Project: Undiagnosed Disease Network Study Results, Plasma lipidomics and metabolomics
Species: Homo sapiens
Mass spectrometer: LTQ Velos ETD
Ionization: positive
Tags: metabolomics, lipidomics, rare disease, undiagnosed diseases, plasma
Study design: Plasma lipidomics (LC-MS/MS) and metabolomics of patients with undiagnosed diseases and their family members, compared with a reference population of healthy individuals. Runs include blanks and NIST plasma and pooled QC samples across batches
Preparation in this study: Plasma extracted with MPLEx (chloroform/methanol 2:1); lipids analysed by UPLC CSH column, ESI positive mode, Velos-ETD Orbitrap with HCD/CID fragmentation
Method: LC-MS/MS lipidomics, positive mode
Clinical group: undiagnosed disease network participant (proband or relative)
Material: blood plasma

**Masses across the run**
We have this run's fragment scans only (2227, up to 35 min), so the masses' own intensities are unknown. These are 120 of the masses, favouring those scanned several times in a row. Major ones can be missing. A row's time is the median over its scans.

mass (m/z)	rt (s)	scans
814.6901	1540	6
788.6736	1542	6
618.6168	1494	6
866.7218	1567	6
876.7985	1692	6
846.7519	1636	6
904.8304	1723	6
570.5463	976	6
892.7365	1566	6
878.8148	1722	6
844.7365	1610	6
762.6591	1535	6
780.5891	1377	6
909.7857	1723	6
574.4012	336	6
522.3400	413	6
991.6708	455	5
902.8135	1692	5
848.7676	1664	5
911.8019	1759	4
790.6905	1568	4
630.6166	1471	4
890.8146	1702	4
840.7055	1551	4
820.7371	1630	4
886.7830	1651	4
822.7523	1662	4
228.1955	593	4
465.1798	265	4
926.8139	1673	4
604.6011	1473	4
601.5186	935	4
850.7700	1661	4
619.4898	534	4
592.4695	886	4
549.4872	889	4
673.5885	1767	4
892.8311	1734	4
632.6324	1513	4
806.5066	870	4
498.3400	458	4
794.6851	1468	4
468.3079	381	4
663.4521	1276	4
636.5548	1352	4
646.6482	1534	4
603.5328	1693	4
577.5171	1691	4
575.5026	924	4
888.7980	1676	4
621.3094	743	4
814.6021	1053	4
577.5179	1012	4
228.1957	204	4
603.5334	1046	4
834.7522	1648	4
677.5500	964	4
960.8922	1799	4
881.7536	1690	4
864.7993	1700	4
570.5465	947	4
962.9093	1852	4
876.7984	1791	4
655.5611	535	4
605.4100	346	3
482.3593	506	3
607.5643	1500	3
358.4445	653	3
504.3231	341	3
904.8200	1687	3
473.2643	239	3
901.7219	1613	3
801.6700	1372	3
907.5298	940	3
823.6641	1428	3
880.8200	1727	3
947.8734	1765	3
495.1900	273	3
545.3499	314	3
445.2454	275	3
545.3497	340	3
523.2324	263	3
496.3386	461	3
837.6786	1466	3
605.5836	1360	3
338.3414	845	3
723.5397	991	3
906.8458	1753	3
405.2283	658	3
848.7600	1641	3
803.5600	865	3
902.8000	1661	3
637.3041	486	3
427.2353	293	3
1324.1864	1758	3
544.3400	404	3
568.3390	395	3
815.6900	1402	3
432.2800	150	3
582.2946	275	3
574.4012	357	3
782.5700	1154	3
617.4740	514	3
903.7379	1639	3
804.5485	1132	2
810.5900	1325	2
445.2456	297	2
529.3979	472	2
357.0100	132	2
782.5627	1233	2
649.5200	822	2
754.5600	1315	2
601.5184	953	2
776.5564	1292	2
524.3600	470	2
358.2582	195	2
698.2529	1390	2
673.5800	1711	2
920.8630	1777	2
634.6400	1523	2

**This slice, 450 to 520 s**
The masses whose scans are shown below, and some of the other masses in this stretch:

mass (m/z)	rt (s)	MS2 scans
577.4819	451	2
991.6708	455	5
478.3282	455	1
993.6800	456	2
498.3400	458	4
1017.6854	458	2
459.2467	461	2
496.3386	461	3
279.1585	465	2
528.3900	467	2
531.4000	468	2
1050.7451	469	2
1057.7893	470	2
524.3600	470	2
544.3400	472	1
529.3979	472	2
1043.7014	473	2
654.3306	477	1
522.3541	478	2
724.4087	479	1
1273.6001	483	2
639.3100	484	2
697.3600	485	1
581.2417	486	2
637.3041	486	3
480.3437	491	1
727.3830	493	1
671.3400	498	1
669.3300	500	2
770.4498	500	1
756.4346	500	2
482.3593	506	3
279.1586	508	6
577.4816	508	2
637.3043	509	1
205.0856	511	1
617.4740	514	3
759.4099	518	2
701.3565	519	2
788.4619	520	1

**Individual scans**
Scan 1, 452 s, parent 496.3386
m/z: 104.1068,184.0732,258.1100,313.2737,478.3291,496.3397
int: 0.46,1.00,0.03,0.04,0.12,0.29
Level 3: LPC 16:0 | C24H50NO7P | [M+H]+.
Peaks: 104.1068 C5H14NO+ | 184.0732 C5H15NO4P+ | 478.3291 C24H49NO6P+ | 496.3397 C24H51NO7P+ (precursor)

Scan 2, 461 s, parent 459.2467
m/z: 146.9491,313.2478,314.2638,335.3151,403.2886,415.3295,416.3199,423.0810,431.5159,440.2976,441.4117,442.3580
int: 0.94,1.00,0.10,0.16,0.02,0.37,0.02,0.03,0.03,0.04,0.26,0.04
Ion formula probably C21H41NaO7P+. This scan alone may not settle the call.

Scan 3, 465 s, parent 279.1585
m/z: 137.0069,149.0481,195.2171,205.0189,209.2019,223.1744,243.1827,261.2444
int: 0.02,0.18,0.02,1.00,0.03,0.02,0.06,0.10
The ion is C16H23O4+. This scan alone may not settle the call. Much of the strong signal is not assigned to this ion.

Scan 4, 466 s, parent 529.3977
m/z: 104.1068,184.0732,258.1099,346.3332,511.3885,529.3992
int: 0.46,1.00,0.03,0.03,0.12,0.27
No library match. Tentative formulas, best first: C32H53N2O4+ 0.67; C25H58N2O7P+ 0.31. The first would be C32H52N2O4 as [M+H]+. Under C32H53N2O4+: fragments: 511.3885 C32H51N2O3+, 104.1068 C5H14NO+. Losses from the precursor: H2O to 511.3885.

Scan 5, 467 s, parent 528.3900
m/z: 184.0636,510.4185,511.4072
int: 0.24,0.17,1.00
Ion formula probably C29H54NO7+. This scan alone may not settle the call. Much of the strong signal is not assigned to this ion.

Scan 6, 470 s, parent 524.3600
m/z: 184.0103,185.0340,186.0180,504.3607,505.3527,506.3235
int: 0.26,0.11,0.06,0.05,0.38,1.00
Ion formula probably C26H53NO7P+. What was isolated is the M+2 isotope of that ion. (p = 0.80)

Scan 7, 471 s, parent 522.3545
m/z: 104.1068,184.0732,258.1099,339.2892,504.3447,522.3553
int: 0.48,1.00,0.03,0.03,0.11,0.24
[M+H]+ of LPC 18:1, C26H52NO7P (rule-based lipid annotation).
Peaks: 104.1068 C5H14NO+ | 184.0732 C5H15NO4P+ | 504.3447 C26H51NO6P+ | 522.3553 C26H53NO7P+ (precursor)

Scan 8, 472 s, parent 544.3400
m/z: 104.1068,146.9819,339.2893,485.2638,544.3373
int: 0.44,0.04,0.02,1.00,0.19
Likely the lipid LPC 20:4 (C28H50NO7P, [M+H]+). (p = 0.87).
Peaks: 104.1068 C5H14NO+ | 485.2638 C25H42O7P+ | 544.3373 C28H51NO7P+ (precursor)

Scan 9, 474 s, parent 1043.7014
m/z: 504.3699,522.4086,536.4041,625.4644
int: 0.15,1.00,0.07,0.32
Appears at about the same time as scan 7, and together they fit one molecule, C26H52NO7P, as [M+H]+ there and [2M+H]+ here. The ion is then C52H105N2O14P2+.

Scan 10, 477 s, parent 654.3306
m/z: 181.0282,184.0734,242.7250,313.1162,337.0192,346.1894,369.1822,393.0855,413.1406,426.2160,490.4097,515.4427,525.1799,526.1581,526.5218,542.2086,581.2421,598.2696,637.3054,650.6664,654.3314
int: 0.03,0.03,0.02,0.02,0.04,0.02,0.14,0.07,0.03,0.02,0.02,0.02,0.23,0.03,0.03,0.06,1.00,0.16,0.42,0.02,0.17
Ion formula probably C33H54NO8P2+. (p = 0.58).
Ranked candidates for C33H50O8P2 [M+NH4]+: 33% CC(C)(C)c1ccc(OP2(=O)OCC3(CO2)COP(=O)(Oc2ccc(C(C)(C)C)cc2C(C)(C)C)OC3)c(C(C)(C)C)c1 | 67% something else
Peaks: 369.1822 C19H30O5P+ | 393.0855 C15H23O8P2+ | 525.1799 C25H35O8P2+ | 542.2086 C25H38NO8P2+ | 581.2421 C29H43O8P2+ | 598.2696 C29H46NO8P2+ | 637.3054 C33H51O8P2+ | 654.3314 C33H54NO8P2+ (precursor)

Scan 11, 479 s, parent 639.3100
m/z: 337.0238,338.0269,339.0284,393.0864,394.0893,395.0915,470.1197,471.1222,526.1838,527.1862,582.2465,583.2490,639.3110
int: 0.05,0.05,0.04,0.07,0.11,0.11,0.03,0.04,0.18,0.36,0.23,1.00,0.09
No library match. Tentative formulas, best first: C31H47N2O12+ 0.14. Losses from the precursor: C4H8 to 583.2490.

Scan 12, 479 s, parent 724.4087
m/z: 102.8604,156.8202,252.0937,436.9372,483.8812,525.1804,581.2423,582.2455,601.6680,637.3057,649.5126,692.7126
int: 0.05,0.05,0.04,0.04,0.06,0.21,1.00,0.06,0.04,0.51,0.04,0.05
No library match. Tentative formulas, best first: C34H62NO15+ 0.47.

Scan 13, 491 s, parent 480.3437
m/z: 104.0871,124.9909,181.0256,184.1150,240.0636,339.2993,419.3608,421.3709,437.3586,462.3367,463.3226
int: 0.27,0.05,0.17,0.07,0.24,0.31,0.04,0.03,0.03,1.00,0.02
The ion is C24H51NO6P+. This scan alone may not settle the call.

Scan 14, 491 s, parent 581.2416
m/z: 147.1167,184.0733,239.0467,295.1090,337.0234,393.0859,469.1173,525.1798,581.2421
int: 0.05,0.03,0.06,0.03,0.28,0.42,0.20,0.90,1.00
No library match. No confident formula. Losses from the precursor: C4H8 to 525.1798. Fragments with one fitting formula: 147.1167 C11H15+.

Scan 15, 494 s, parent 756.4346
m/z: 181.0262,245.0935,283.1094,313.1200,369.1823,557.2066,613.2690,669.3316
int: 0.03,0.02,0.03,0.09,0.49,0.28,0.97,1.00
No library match. Tentative formulas, best first: C48H58N3O5+ 0.08.

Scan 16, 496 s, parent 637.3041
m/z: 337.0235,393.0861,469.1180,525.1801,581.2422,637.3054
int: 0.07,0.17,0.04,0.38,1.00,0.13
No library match. Tentative formulas, best first: C29H49O15+ 0.77. The first would be C29H48O15 as [M+H]+. Under C29H49O15+: assigned product ions: 581.2422 C25H41O15+, 525.1801 C21H33O15+, 469.1180 C17H25O15+, 393.0861 C11H21O15+. Losses from the precursor: C4H8 to 581.2422.

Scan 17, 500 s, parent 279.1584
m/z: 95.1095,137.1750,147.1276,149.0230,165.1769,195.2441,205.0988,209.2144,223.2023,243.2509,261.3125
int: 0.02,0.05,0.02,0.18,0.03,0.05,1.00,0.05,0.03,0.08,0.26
The ion is C16H23O4+. This scan alone may not settle the call. Much of the strong signal is not assigned to this ion.

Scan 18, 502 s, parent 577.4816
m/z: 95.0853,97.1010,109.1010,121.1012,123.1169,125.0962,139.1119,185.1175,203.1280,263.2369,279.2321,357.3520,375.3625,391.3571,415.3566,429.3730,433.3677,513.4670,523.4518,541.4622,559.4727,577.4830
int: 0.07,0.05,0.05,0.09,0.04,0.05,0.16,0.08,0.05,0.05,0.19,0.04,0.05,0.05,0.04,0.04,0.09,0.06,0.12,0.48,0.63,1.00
The ion is C36H65O5+. (p = 0.99).
Peaks: 95.0853 C7H11+ | 97.1010 C7H13+ | 109.1010 C8H13+ | 121.1012 C9H13+ | 123.1169 C9H15+ | 125.0962 C8H13O+ | 139.1119 C9H15O+ | 185.1175 C10H17O3+ | 203.1280 C10H19O4+ | 263.2369 C18H31O+ | 279.2321 C18H31O2+ | 357.3520 C26H45+ | 375.3625 C26H47O+ | 391.3571 C26H47O2+ | 415.3566 C28H47O2+ | 429.3730 C29H49O2+ | 433.3677 C28H49O3+ | 513.4670 C35H61O2+ | 523.4518 C36H59O2+ | 541.4622 C36H61O3+ | 559.4727 C36H63O4+ | 577.4830 C36H65O5+ (precursor)

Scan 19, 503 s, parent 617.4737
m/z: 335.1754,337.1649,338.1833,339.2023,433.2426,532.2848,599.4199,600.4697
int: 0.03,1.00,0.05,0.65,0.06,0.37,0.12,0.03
Ion formula probably C36H66NaO6+. This scan alone may not settle the call.

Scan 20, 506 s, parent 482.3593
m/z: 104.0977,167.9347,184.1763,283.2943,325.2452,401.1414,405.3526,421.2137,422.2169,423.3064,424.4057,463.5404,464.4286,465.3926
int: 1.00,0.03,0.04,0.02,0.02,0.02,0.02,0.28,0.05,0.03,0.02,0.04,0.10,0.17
The ion is C24H53NO6P+. This scan alone may not settle the call. Much of the strong signal is not assigned to this ion.

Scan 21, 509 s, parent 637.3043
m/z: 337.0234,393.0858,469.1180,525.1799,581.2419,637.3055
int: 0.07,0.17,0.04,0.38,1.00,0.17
[M+H]+ of C33H50O8P2; best candidate, uncertain: CC(C)(C)c1ccc(OP2(=O)OCC3(CO2)COP(=O)(Oc2ccc(C(C)(C)C)cc2C(C)(C)C)OC3)c(C(C)(C)C)c1. This scan alone may not settle the call. (p = 0.60).
Ranked candidates for C33H50O8P2 [M+H]+: 60% CC(C)(C)c1ccc(OP2(=O)OCC3(CO2)COP(=O)(Oc2ccc(C(C)(C)C)cc2C(C)(C)C)OC3)c(C(C)(C)C)c1 | 40% something else
Peaks: 337.0234 C11H15O8P2+ | 393.0858 C15H23O8P2+ | 469.1180 C21H27O8P2+ | 525.1799 C25H35O8P2+ | 581.2419 C29H43O8P2+ | 637.3055 C33H51O8P2+ (precursor)

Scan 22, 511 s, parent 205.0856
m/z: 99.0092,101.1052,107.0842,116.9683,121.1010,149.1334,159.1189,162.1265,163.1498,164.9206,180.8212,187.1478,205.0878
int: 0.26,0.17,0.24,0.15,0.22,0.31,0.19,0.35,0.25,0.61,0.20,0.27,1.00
Ion formula probably C12H13O3+. This scan alone may not settle the call.

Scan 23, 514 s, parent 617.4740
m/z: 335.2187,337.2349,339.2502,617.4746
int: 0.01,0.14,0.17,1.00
Ion formula probably C36H66NaO6+. (p = 0.68).
Peaks: 335.2187 C18H32NaO4+ | 337.2349 C18H34NaO4+ | 339.2502 C18H36NaO4+ | 617.4746 C36H66NaO6+ (precursor)

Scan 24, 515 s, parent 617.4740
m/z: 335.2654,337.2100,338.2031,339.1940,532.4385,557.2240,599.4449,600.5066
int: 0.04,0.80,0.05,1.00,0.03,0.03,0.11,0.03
Ion formula probably C36H66NaO6+. This scan alone may not settle the call.

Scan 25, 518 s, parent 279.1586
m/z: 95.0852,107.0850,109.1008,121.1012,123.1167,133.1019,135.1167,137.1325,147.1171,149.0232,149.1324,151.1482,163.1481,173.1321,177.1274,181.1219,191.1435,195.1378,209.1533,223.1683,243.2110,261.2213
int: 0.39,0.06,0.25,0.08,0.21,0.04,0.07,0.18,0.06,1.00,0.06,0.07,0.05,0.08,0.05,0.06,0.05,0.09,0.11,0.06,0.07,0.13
Ion C16H23O4+, likely [M+H]+ of C16H22O4; structure open. This scan alone may not settle the call. (p = 0.79).
Ranked candidates for C16H22O4 [M+H]+: 14% Dibutyl phthalate, CCCCOC(=O)c1ccccc1C(=O)OCCCC | 5% bis(prop-1-ynyl) decanedioate, CC#COC(=O)CCCCCCCCC(=O)OC#CC | 4% Octyl hydrogen phthalate, CCCCCCCCOC(=O)c1ccccc1C(=O)O | 77% something else
Peaks: 95.0852 C7H11+ | 107.0850 C8H11+ | 109.1008 C8H13+ | 121.1012 C9H13+ | 123.1167 C9H15+ | 133.1019 C10H13+ | 135.1167 C10H15+ | 137.1325 C10H17+ | 147.1171 C11H15+ | 149.0232 C8H5O3+ | 149.1324 C11H17+ | 151.1482 C11H19+ | 163.1481 C12H19+ | 173.1321 C13H17+ | 177.1274 C12H17O+ | 181.1219 C11H17O2+ | 191.1435 C13H19O+ | 195.1378 C12H19O2+ | 209.1533 C13H21O2+ | 223.1683 C14H23O2+

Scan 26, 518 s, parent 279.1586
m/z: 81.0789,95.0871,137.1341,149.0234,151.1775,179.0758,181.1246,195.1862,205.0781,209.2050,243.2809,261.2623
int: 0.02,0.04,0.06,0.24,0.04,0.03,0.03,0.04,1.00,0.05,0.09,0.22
The ion is C16H23O4+. This scan alone may not settle the call. Much of the strong signal is not assigned to this ion.

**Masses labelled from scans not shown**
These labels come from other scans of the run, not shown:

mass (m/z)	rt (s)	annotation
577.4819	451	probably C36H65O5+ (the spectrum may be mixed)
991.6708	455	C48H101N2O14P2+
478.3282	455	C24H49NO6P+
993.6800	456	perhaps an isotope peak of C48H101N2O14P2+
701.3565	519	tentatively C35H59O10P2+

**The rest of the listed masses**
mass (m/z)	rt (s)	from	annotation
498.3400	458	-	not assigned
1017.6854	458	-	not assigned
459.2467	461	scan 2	tentatively C21H41NaO7P+
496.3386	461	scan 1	LPC 16:0, C24H50NO7P [M+H]+
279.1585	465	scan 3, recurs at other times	probably C16H23O4+ (the spectrum may be mixed) (perhaps background, or a peak's tail)
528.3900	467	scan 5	tentatively C29H54NO7+ (the spectrum may be mixed)
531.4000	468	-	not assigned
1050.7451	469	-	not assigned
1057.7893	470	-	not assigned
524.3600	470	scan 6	perhaps an isotope peak of C26H53NO7P+
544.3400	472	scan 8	likely LPC 20:4, C28H50NO7P [M+H]+
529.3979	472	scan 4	not assigned
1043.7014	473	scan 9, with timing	probably [2M+H]+ of the molecule that gives 522.3541 (LPC 18:1)
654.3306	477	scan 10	tentatively C33H54NO8P2+
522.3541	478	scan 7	LPC 18:1, C26H52NO7P [M+H]+
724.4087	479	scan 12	not assigned
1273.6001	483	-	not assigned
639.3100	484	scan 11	not assigned
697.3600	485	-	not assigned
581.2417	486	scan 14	not assigned
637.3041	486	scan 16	not assigned
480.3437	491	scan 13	probably C24H51NO6P+
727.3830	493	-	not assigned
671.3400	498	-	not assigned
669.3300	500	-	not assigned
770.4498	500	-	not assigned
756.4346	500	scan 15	not assigned
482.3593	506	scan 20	probably C24H53NO6P+ (the spectrum may be mixed)
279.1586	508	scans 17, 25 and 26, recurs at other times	probably C16H22O4 [M+H]+ (perhaps background, or a peak's tail)
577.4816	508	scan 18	C36H65O5+
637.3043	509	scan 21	tentatively CC(C)(C)c1ccc(OP2(=O)OCC3(CO2)COP(=O)(Oc2ccc(C(C)(C)C)cc2C(C)(C)C)OC3)c(C(C)(C)C)c1, C33H50O8P2 [M+H]+, usually a lab contaminant
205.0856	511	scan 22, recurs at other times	tentatively C12H13O3+ (perhaps background, or a peak's tail)
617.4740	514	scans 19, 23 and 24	tentatively C36H66NaO6+
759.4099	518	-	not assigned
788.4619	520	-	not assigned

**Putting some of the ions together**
- At 478 s, 2 masses probably come from one molecule, LPC 18:1 (C26H52NO7P): 522.3541 [M+H]+ and 1043.7014 [2M+H]+.